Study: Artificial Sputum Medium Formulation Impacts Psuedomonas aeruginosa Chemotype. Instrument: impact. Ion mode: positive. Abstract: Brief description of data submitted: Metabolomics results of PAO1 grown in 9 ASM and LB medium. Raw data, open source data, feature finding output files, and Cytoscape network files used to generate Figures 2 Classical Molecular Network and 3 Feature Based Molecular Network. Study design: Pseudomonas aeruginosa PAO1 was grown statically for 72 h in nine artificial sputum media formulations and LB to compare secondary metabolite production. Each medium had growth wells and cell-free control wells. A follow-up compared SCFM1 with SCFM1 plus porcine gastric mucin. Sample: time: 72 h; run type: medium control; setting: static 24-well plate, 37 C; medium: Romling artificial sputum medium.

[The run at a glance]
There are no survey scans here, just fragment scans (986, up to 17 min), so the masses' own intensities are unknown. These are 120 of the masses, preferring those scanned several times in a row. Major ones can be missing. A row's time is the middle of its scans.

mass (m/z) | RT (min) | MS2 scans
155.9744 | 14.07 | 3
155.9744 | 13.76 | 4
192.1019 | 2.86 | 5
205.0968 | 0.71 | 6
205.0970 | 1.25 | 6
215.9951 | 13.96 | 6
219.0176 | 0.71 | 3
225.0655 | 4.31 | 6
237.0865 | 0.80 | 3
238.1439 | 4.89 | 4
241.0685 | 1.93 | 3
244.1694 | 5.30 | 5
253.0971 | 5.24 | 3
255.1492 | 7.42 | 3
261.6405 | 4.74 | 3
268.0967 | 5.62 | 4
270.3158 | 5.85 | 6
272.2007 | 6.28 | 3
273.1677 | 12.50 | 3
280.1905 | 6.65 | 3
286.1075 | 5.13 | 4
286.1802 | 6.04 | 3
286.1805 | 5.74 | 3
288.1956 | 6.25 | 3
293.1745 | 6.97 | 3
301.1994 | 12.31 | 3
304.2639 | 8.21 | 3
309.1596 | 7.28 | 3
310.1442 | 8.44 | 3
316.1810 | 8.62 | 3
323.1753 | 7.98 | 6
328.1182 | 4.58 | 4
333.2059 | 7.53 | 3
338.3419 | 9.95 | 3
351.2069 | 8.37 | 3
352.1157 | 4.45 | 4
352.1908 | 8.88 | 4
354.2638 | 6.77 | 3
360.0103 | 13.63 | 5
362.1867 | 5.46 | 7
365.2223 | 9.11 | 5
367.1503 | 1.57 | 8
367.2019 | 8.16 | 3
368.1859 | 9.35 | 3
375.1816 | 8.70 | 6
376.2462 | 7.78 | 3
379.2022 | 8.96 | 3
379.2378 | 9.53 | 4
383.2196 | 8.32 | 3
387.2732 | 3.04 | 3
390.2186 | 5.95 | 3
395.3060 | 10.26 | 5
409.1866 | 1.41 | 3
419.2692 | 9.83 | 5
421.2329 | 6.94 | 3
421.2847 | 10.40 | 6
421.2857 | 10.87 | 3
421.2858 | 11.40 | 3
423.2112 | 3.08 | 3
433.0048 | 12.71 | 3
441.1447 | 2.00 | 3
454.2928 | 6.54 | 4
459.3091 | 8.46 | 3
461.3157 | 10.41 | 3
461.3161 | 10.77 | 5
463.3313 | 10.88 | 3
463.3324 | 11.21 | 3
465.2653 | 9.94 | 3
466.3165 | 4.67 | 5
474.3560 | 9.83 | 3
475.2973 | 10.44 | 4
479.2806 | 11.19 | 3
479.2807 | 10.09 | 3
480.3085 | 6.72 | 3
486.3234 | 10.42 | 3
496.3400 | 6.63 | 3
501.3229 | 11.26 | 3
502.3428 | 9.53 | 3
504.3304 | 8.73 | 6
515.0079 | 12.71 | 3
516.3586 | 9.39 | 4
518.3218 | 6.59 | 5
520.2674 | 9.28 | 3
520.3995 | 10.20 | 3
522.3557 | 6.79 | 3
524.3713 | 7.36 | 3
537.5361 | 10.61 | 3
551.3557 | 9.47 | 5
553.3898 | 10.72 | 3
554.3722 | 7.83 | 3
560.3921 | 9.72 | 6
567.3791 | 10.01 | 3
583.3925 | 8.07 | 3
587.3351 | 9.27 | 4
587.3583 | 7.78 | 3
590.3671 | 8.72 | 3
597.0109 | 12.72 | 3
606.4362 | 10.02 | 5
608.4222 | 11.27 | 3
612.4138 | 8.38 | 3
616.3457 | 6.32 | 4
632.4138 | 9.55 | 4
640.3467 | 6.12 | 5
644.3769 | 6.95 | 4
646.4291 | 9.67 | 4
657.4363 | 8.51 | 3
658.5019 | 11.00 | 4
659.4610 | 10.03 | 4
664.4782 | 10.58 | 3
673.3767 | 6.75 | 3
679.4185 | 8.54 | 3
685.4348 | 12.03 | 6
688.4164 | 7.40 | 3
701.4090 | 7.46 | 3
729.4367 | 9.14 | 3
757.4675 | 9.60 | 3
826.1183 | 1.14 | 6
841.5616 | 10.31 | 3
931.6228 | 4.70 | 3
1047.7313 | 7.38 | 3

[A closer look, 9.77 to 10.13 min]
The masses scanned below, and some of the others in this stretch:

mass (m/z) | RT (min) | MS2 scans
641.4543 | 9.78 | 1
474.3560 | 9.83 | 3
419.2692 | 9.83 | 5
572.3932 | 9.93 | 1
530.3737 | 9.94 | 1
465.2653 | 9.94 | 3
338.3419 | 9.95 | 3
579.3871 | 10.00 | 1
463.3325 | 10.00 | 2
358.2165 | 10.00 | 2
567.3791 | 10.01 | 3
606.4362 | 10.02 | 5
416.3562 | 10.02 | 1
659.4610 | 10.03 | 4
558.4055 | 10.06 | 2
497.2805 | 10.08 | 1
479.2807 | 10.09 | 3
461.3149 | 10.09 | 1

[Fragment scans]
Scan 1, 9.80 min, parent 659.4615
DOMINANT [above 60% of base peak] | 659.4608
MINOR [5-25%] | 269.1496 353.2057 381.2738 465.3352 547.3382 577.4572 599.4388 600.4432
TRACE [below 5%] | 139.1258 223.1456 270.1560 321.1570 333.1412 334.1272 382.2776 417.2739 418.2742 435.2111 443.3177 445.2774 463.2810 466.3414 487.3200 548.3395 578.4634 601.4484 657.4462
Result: Likely formula C36H64N2O7 ([M+Na]+, ion C36H64N2NaO7+).
Peak formulas, by exact mass:
  269.1496 = C13H21N2O4+
  270.1560 = C10H24NO7+
  334.1272 = C15H21NNaO6+
  353.2057 = C16H30N2NaO5+
  381.2738 = C19H38N2NaO4+
  417.2739 = C22H38N2NaO4+
  435.2111 = C20H32N2NaO7+
  443.3177 = C28H43O4+
  547.3382 = C28H48N2NaO7+
  599.4388 = C34H60N2NaO5+
  659.4608 = precursor

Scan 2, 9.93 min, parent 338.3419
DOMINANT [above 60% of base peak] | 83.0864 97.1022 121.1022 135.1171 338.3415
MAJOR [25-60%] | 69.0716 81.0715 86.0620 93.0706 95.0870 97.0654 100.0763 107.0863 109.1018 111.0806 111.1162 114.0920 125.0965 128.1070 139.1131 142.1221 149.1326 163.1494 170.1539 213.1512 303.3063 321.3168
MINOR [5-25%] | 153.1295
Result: Likely formula C22H43NO ([M+H]+, ion C22H44NO+).
Peak formulas, by exact mass:
  83.0864 = C6H11+
  93.0706 = C7H9+
  97.0654 = C6H9O+
  97.1022 = C7H13+
  100.0763 = C5H10NO+
  107.0863 = C8H11+
  109.1018 = C8H13+
  111.0806 = C7H11O+
  111.1162 = C8H15+
  114.0920 = C6H12NO+
  121.1022 = C9H13+
  125.0965 = C8H13O+
  128.1070 = C7H14NO+
  135.1171 = C10H15+
  139.1131 = C9H15O+
  149.1326 = C11H17+
  163.1494 = C12H19+
  170.1539 = C10H20NO+
  303.3063 = C22H39+
  321.3168 = C22H41O+
  338.3415 = precursor

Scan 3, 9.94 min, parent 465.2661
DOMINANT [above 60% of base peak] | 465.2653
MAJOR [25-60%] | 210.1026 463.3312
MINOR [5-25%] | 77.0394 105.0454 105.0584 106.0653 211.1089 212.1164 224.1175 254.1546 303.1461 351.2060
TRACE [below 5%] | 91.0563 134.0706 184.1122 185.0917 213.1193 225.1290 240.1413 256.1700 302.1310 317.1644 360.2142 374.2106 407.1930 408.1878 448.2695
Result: Small ions: 106.0653 C7H8N+, 105.0454 C6H5N2+, 77.0394 C6H5+.

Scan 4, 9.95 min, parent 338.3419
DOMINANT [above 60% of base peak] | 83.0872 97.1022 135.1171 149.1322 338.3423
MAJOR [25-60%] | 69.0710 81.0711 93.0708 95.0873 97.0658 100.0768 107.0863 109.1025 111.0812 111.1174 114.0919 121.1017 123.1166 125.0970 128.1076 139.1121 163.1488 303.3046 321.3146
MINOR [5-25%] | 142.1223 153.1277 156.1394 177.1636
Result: Likely formula C22H43NO ([M+H]+, ion C22H44NO+).
Peak formulas, by exact mass:
  69.0710 = C5H9+
  81.0711 = C6H9+
  93.0708 = C7H9+
  97.0658 = C6H9O+
  97.1022 = C7H13+
  100.0768 = C5H10NO+
  107.0863 = C8H11+
  111.0812 = C7H11O+
  111.1174 = C8H15+
  114.0919 = C6H12NO+
  121.1017 = C9H13+
  123.1166 = C9H15+
  125.0970 = C8H13O+
  128.1076 = C7H14NO+
  135.1171 = C10H15+
  139.1121 = C9H15O+
  142.1223 = C8H16NO+
  149.1322 = C11H17+
  153.1277 = C10H17O+
  156.1394 = C9H18NO+
  163.1488 = C12H19+
  177.1636 = C13H21+
  303.3046 = C22H39+
  338.3423 = precursor

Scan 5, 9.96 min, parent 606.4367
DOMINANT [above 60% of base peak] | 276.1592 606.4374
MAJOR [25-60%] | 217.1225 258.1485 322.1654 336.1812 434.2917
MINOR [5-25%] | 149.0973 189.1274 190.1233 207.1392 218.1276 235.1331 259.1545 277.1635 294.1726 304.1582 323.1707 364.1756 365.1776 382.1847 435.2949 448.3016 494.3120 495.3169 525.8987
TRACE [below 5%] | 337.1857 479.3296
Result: Small ions: 149.0973 C10H13O+.

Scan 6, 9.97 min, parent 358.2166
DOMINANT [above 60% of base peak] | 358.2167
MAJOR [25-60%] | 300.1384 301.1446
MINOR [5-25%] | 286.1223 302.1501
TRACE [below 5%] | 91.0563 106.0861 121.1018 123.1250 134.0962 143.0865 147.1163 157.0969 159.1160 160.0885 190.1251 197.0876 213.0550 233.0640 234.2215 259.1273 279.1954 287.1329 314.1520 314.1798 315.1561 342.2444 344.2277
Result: Likely formula C25H27NO ([M+H]+, ion C25H28NO+).

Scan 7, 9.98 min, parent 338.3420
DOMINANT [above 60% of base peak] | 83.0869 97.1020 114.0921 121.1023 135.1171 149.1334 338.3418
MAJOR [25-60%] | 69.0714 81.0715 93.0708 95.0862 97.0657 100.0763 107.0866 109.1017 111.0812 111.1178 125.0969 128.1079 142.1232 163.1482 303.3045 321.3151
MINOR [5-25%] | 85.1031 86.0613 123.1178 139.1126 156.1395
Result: Composition C22H44NO+; not identified further. Likely class: Fatty Acyls.
Peak formulas, by exact mass:
  93.0708 = C7H9+
  95.0862 = C7H11+
  97.0657 = C6H9O+
  97.1020 = C7H13+
  100.0763 = C5H10NO+
  107.0866 = C8H11+
  109.1017 = C8H13+
  111.0812 = C7H11O+
  111.1178 = C8H15+
  114.0921 = C6H12NO+
  121.1023 = C9H13+
  123.1178 = C9H15+
  125.0969 = C8H13O+
  128.1079 = C7H14NO+
  135.1171 = C10H15+
  139.1126 = C9H15O+
  142.1232 = C8H16NO+
  149.1334 = C11H17+
  156.1395 = C9H18NO+
  163.1482 = C12H19+
  303.3045 = C22H39+
  321.3151 = C22H41O+
  338.3418 = precursor

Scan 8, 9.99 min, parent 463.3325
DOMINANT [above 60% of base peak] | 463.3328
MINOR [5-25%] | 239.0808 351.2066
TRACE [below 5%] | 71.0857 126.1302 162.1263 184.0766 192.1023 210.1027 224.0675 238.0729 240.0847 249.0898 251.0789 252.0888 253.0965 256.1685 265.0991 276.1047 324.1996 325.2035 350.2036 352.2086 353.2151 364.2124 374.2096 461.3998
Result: Likely formula C30H42N2O2 ([M+H]+, ion C30H43N2O2+).
Peak formulas, by exact mass:
  184.0766 = C12H10NO+
  351.2066 = C22H27N2O2+
  463.3328 = precursor
Chance of each structure for C30H42N2O2 [M+H]+:
  1,4-bis(octylamino)anthracene-9,10-dione, CCCCCCCCNc1ccc(NCCCCCCCC)c2c1C(=O)c1ccccc1C2=O, p=0.19
  1,4-bis(2-ethylhexylamino)anthracene-9,10-dione, CCCCC(CC)CNc1ccc(NCC(CC)CCCC)c2c1C(=O)c1ccccc1C2=O, p=0.13
  1,5-bis(octylamino)anthracene-9,10-dione, CCCCCCCCNc1cccc2c1C(=O)c1cccc(NCCCCCCCC)c1C2=O, p=0.12
  1,8-bis(octylamino)anthracene-9,10-dione, CCCCCCCCNc1cccc2c1C(=O)c1c(NCCCCCCCC)cccc1C2=O, p=0.07
  none of these, p=0.49

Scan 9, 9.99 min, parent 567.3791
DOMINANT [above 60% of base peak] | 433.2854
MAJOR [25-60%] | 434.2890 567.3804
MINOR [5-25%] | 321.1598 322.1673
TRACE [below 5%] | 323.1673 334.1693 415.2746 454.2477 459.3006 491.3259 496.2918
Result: Likely formula C34H50N2O5 ([M+H]+, ion C34H51N2O5+).
Peak formulas, by exact mass:
  321.1598 = C20H21N2O2+
  322.1673 = C17H24NO5+
  433.2854 = C28H37N2O2+
  567.3804 = precursor

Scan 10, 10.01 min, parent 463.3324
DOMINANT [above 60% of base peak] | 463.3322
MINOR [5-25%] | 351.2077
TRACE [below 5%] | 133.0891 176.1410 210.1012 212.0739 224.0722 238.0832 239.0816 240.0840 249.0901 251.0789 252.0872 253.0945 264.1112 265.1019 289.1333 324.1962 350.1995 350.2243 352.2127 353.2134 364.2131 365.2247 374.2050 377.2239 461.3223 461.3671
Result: Likely formula C30H42N2O2 ([M+H]+, ion C30H43N2O2+).
Peak formulas, by exact mass:
  239.0816 = C14H11N2O2+
  324.1962 = C21H26NO2+
  350.1995 = C22H26N2O2+•
  351.2077 = C22H27N2O2+
  365.2247 = C23H29N2O2+
  377.2239 = C24H29N2O2+
  463.3322 = precursor
Chance of each structure for C30H42N2O2 [M+H]+:
  1,4-bis(octylamino)anthracene-9,10-dione, CCCCCCCCNc1ccc(NCCCCCCCC)c2c1C(=O)c1ccccc1C2=O, p=0.19
  1,4-bis(2-ethylhexylamino)anthracene-9,10-dione, CCCCC(CC)CNc1ccc(NCC(CC)CCCC)c2c1C(=O)c1ccccc1C2=O, p=0.13
  1,5-bis(octylamino)anthracene-9,10-dione, CCCCCCCCNc1cccc2c1C(=O)c1cccc(NCCCCCCCC)c1C2=O, p=0.12
  1,8-bis(octylamino)anthracene-9,10-dione, CCCCCCCCNc1cccc2c1C(=O)c1c(NCCCCCCCC)cccc1C2=O, p=0.07
  none of these, p=0.49

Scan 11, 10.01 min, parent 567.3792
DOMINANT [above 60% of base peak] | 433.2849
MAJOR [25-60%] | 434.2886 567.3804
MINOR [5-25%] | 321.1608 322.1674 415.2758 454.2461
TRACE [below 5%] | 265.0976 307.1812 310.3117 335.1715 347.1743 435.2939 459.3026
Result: Likely formula C34H50N2O5 ([M+H]+, ion C34H51N2O5+).
Peak formulas, by exact mass:
  321.1608 = C20H21N2O2+
  322.1674 = C17H24NO5+
  433.2849 = C28H37N2O2+
  567.3804 = precursor

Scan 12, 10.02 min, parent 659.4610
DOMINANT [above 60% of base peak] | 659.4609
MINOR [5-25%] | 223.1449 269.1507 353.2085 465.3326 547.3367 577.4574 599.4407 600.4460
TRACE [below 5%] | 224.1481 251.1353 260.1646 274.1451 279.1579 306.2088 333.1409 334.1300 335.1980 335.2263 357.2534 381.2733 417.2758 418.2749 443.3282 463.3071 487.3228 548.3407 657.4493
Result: Likely formula C36H64N2O7 ([M+Na]+, ion C36H64N2NaO7+). Likely class: Carboxylic acids and derivatives. A better scan would help confirm this.
Peak formulas, by exact mass:
  223.1449 = C12H19N2O2+
  260.1646 = C16H22NO2+
  269.1507 = C13H21N2O4+
  274.1451 = C16H20NO3+
  279.1579 = C14H24NaO4+
  306.2088 = C18H28NO3+
  334.1300 = C17H20NO6+
  335.2263 = C23H29NO+•
  381.2733 = C19H38N2NaO4+
  417.2758 = C24H37N2O4+
  443.3282 = C27H43N2O3+
  463.3071 = C27H43O6+
  547.3367 = C28H48N2NaO7+
  599.4407 = C34H60N2NaO5+
  659.4609 = precursor

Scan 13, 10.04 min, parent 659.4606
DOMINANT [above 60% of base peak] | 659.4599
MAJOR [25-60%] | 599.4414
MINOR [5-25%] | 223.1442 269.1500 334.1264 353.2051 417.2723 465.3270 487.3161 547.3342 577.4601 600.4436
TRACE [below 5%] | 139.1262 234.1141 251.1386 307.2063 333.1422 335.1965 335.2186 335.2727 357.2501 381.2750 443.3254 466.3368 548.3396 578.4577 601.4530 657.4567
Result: Likely formula C36H64N2O7 ([M+Na]+, ion C36H64N2NaO7+).
Peak formulas, by exact mass:
  223.1442 = C12H19N2O2+
  234.1141 = C13H16NO3+
  269.1500 = C13H21N2O4+
  307.2063 = C22H27O+
  333.1422 = C15H22N2NaO5+
  334.1264 = C15H21NNaO6+
  335.2186 = C15H31N2O6+
  353.2051 = C16H30N2NaO5+
  417.2723 = C22H38N2NaO4+
  443.3254 = C25H44N2NaO3+
  487.3161 = C26H44N2NaO5+
  577.4601 = C34H61N2O5+
  599.4414 = C34H60N2NaO5+

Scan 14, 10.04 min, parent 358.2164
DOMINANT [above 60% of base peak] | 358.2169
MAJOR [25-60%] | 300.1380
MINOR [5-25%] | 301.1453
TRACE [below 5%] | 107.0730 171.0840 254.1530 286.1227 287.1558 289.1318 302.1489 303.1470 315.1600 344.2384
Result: Composition C25H28NO+; not identified further.
Peak formulas, by exact mass:
  286.1227 = C20H16NO+
  300.1380 = C21H18NO+
  358.2169 = precursor

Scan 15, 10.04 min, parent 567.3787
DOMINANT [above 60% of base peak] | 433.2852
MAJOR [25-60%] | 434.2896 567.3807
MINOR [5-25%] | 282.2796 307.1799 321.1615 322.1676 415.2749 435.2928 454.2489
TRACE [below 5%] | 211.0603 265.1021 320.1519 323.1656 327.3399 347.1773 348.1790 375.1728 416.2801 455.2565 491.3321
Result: Likely formula C34H50N2O5 ([M+H]+, ion C34H51N2O5+).
Peak formulas, by exact mass:
  265.1021 = C21H13+
  282.2796 = C18H36NO+
  321.1615 = C20H21N2O2+
  322.1676 = C20H22N2O2+•
  433.2852 = C28H37N2O2+
  455.2565 = C26H35N2O5+
  567.3807 = precursor

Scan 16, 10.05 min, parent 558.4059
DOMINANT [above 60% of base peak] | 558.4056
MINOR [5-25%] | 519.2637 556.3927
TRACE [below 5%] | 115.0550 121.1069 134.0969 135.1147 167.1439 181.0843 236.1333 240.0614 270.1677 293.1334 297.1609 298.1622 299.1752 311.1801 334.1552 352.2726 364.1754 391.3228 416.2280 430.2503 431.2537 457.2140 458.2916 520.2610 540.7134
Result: Small ions: 167.1439 C11H19O+, 134.0969 C9H12N+, 115.0550 C9H7+.

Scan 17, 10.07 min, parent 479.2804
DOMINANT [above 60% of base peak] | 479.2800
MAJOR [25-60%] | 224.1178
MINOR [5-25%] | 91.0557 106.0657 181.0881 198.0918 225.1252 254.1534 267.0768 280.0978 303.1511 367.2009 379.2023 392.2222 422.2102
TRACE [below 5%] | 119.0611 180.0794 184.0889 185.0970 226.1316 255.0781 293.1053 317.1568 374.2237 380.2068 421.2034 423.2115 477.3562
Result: Likely formula C31H34N4O ([M+H]+, ion C31H35N4O+).

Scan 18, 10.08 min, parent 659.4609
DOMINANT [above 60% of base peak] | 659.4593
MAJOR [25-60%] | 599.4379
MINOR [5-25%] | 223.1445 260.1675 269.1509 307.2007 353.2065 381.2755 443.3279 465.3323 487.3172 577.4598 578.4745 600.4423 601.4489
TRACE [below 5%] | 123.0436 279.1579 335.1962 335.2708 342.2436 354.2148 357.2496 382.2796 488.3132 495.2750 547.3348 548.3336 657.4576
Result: Best ion formula, uncertain: C36H64N2NaO7+.
Peak formulas, by exact mass:
  123.0436 = C7H7O2+
  223.1445 = C12H19N2O2+
  279.1579 = C14H24NaO4+
  307.2007 = C15H28N2NaO3+
  342.2436 = C22H32NO2+
  381.2755 = C21H37N2O4+
  382.2796 = C18H40NO7+
  487.3172 = C26H44N2NaO5+
  547.3348 = C28H48N2NaO7+
  577.4598 = C34H61N2O5+

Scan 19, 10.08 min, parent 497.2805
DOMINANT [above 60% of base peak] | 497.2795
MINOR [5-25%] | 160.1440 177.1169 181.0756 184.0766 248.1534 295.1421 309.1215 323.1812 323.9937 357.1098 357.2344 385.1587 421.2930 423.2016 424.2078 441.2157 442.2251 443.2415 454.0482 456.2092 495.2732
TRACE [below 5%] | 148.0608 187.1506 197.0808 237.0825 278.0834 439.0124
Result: Best ion formula, uncertain: C24H41N4O5S+. A better scan would help confirm this.
Peak formulas, by exact mass:
  148.0608 = C5H10NO4+
  160.1440 = C7H18N3O+
  177.1169 = C6H17N4S+
  181.0756 = C4H13N4O2S+
  184.0766 = C12H10NO+
  197.0808 = C10H13O4+
  237.0825 = C12H15NO2S+•
  248.1534 = C14H20N2O2+•
  278.0834 = C12H14N4O2S+•
  309.1215 = C13H17N4O5+
  323.1812 = C17H27N2O2S+
  421.2930 = C23H39N3O4+•
  442.2251 = C20H34N4O5S+•

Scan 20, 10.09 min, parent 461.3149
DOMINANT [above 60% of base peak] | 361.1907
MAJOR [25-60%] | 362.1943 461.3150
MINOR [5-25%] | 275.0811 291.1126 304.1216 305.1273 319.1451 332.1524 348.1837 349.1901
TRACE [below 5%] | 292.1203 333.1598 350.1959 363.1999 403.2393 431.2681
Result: Likely formula C30H40N2O2 ([M+H]+, ion C30H41N2O2+).
Peak formulas, by exact mass:
  291.1126 = C18H15N2O2+
  319.1451 = C20H19N2O2+
  333.1598 = C21H21N2O2+
  348.1837 = C22H24N2O2+•
  361.1907 = C23H25N2O2+
  403.2393 = C26H31N2O2+
  461.3150 = precursor

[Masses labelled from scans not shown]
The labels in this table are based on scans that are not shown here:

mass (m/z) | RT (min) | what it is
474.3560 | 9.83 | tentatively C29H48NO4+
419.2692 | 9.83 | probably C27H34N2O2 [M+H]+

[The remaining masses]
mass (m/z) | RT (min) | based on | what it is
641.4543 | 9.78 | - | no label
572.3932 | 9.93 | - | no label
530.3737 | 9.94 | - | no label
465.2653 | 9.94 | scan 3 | no label
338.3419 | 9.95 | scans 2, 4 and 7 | probably C22H43NO [M+H]+
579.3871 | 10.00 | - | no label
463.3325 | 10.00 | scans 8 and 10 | probably C30H42N2O2 [M+H]+
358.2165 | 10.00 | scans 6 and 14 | probably C25H27NO [M+H]+
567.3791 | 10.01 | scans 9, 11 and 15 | probably C34H50N2O5 [M+H]+
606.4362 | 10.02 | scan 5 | no label
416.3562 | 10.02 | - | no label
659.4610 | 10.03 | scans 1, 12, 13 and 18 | probably C36H64N2O7 [M+Na]+
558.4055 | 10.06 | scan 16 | no label
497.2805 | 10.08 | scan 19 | tentatively C24H41N4O5S+
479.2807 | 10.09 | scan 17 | probably C31H34N4O [M+H]+
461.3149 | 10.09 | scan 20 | probably C30H40N2O2 [M+H]+